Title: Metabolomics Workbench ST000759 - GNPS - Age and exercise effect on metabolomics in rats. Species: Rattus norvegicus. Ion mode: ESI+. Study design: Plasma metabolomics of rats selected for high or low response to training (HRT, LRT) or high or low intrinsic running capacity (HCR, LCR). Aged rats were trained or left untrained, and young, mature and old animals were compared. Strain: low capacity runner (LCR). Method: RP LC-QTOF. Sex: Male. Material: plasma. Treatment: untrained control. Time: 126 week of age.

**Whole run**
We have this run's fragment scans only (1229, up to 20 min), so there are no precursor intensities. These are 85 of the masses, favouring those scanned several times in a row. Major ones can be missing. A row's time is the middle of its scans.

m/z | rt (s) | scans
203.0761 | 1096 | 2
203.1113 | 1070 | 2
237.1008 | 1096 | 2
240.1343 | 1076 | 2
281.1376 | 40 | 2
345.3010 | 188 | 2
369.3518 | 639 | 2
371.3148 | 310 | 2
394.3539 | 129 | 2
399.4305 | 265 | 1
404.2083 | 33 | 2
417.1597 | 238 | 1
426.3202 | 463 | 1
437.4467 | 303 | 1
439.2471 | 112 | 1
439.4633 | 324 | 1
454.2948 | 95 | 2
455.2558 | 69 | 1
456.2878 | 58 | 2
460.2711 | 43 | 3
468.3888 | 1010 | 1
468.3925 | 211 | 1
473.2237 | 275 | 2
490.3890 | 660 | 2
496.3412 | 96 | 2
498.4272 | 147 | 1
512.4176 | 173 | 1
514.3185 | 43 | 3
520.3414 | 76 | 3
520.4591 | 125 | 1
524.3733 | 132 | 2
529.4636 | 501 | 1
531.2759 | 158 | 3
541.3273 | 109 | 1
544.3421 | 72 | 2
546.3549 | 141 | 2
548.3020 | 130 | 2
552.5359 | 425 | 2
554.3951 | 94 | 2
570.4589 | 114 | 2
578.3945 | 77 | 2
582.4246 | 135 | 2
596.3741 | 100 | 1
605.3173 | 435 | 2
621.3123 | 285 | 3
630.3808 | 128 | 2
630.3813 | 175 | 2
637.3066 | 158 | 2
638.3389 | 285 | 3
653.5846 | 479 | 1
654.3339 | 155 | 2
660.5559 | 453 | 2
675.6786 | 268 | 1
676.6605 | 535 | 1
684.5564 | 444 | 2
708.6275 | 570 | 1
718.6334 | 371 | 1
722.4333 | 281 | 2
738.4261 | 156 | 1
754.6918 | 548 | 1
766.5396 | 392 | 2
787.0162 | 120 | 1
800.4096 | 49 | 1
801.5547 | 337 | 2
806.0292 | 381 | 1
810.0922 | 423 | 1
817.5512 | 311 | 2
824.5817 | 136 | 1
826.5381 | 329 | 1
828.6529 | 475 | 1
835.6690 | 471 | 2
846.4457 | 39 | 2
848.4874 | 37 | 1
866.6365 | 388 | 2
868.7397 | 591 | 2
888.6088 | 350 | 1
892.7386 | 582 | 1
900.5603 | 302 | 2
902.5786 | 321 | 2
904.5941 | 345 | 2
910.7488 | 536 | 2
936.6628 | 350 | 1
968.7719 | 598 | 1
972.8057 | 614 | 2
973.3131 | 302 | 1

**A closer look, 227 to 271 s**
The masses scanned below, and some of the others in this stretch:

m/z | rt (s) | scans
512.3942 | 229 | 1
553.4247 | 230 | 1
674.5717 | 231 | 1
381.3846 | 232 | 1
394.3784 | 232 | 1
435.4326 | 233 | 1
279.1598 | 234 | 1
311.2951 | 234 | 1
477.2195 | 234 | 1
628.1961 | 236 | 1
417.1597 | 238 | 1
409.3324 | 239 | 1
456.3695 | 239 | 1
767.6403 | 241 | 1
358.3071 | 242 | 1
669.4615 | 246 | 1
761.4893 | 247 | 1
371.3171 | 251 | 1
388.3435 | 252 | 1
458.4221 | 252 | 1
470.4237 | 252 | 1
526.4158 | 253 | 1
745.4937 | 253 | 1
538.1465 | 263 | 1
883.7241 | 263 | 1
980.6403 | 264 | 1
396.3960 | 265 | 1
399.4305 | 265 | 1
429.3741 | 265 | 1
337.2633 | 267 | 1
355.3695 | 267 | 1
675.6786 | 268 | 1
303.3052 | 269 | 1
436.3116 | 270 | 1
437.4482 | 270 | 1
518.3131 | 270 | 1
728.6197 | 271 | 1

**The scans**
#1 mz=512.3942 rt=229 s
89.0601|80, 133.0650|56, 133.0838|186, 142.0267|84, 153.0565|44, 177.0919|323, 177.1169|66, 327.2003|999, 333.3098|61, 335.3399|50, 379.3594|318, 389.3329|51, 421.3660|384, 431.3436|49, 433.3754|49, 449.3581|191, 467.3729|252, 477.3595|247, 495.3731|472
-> Neutral losses: H2O + NH3 to 477.3595, CH3NO to 467.3729. The ion is C29H54NO6+. A better scan would help confirm this.

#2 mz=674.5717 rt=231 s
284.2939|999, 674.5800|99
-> Tentative formulas, best first: C42H76NO5+ 0.32.

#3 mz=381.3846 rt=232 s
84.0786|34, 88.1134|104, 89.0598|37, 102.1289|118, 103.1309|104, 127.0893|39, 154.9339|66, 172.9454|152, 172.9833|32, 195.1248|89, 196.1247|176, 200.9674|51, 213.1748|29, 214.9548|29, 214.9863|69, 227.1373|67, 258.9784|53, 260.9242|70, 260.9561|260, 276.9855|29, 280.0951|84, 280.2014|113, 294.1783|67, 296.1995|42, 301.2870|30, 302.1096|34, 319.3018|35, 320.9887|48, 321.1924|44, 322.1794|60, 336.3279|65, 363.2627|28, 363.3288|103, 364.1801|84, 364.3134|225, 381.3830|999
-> Neutral losses: C2H7N to 336.3279. By mass alone: 102.1289 C6H16N+, 89.0598 C4H9O2+, 88.1134 C5H14N+.

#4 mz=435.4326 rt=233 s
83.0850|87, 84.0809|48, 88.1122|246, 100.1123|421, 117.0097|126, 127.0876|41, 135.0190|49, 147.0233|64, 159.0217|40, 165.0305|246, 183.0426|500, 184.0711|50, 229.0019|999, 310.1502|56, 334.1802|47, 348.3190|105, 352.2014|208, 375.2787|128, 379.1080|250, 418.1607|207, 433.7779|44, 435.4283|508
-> Ion formula probably C28H55N2O+. A better scan would help confirm this.

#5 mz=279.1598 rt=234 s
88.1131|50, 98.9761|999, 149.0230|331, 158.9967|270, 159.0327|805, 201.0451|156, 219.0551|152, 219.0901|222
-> Probably not a sample metabolite as such: calcium adduct ion, CaC10H27N2O4+.

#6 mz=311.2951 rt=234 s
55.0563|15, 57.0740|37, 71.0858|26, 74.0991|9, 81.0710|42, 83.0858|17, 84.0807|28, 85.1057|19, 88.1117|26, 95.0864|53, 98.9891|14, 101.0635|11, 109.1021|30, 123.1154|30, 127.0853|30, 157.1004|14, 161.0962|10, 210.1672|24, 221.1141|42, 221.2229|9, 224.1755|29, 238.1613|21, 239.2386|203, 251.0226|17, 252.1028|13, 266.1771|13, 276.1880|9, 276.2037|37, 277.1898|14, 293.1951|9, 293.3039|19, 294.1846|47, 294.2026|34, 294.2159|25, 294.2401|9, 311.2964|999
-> By mass alone: 109.1021 C8H13+, 95.0864 C7H11+, 84.0807 C5H10N+, 81.0710 C6H9+, 71.0858 C5H11+.

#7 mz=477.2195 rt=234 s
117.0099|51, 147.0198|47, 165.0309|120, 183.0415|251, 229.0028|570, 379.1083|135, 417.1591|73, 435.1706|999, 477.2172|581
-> Neutral losses: C3H6 to 435.1706. Ion formula probably C22H39O7P2+.

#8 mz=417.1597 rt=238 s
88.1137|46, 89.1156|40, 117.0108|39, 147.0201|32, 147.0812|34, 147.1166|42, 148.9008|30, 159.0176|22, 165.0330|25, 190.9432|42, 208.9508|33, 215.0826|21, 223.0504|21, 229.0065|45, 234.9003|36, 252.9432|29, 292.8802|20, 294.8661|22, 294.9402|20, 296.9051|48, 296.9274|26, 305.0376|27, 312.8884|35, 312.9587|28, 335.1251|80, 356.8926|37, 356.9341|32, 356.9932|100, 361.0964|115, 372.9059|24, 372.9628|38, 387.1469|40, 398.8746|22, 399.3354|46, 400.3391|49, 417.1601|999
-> Neutral losses: C4H8 to 361.0964. By mass alone: 147.1166 C11H15+.

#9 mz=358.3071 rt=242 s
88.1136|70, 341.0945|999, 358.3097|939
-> The ion is C22H41NNaO+. This ion alone may not settle the call.

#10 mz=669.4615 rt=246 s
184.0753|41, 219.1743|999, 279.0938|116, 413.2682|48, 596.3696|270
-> Tentative formulas, best first: C36H66N2O7P+ 0.10.

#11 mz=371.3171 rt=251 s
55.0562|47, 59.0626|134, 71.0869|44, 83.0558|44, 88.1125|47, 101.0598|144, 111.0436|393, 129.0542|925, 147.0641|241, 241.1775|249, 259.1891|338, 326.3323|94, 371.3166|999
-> The ion is C22H43O4+. A better scan would help confirm this.

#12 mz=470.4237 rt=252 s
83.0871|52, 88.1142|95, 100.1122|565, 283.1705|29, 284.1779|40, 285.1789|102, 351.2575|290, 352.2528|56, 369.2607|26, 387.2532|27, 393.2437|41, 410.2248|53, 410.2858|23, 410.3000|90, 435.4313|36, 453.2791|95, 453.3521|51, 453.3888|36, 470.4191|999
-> Ion formula probably C28H56NO4+. A better scan would help confirm this.

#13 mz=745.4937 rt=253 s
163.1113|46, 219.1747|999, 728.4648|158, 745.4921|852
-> Neutral losses: NH3 to 728.4648. [M+NH4]+ of C44H61N3O6; best candidate, uncertain: CC(C)(C)c1cc(Cn2c(=O)n(Cc3cc(C(C)(C)C)c(O)c(C(C)(C)C)c3)c(=O)n(Cc3cc(C(C)(C)C)c(O)c(C(C)(C)C)c3)c2=O)ccc1O.
Structure candidates for C44H61N3O6 [M+NH4]+, most likely first: CC(C)(C)c1cc(Cn2c(=O)n(Cc3cc(C(C)(C)C)c(O)c(C(C)(C)C)c3)c(=O)n(Cc3cc(C(C)(C)C)c(O)c(C(C)(C)C)c3)c2=O)ccc1O (0.67); something else (0.33)

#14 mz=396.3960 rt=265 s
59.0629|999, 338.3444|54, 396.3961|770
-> Ion formula probably C24H50N3O+. This ion alone may not settle the call. Much of the strong signal is not assigned to this ion.

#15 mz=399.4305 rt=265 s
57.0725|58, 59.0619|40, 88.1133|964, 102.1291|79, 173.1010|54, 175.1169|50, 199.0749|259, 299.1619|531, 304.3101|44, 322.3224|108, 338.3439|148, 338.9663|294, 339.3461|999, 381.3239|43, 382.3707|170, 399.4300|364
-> By mass alone: 102.1291 C6H16N+, 88.1133 C5H14N+.

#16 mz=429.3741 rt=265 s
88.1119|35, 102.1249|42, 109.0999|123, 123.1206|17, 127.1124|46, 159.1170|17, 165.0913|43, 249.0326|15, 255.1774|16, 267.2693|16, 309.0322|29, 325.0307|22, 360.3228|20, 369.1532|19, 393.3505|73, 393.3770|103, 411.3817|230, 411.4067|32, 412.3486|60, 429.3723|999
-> Neutral losses: NH3 to 412.3486. By mass alone: 159.1170 C12H15+, 88.1119 C5H14N+.

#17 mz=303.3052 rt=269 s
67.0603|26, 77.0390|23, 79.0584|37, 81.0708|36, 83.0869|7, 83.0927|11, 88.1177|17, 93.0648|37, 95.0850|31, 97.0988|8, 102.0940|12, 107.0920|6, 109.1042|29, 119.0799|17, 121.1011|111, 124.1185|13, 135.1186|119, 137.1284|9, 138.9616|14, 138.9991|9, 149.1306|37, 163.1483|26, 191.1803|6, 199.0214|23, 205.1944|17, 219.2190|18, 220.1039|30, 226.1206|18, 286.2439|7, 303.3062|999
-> Ion formula probably C22H39+. Possibly formed in the source.

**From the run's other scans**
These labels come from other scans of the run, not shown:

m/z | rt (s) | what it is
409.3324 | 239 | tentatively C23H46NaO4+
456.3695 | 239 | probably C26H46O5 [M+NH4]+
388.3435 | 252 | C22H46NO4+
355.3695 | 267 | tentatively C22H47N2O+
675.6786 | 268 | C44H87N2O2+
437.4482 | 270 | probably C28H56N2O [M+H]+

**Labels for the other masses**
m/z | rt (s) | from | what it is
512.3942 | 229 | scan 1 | probably C29H54NO6+
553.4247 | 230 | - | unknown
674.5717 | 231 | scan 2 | unknown
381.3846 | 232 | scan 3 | unknown
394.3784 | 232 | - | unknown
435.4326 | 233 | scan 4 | tentatively C28H55N2O+
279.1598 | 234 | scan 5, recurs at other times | probably a calcium adduct ion (perhaps background, or a peak's tail)
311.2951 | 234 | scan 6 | unknown
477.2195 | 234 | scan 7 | tentatively C22H39O7P2+
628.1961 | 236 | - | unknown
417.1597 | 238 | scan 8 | unknown
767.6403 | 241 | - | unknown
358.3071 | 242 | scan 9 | probably C22H41NNaO+
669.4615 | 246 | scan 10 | unknown
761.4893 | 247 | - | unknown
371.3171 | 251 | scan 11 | probably C22H43O4+
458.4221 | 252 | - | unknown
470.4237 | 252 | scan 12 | tentatively C28H56NO4+
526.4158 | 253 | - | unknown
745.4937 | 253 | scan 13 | tentatively CC(C)(C)c1cc(Cn2c(=O)n(Cc3cc(C(C)(C)C)c(O)c(C(C)(C)C)c3)c(=O)n(Cc3cc(C(C)(C)C)c(O)c(C(C)(C)C)c3)c2=O)ccc1O, C44H61N3O6 [M+NH4]+, usually a lab contaminant
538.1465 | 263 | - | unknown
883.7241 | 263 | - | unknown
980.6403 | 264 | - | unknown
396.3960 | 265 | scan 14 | tentatively C24H50N3O+ (the spectrum may be mixed)
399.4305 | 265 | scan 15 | unknown
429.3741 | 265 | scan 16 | unknown
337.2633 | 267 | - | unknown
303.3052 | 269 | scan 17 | tentatively C22H39+
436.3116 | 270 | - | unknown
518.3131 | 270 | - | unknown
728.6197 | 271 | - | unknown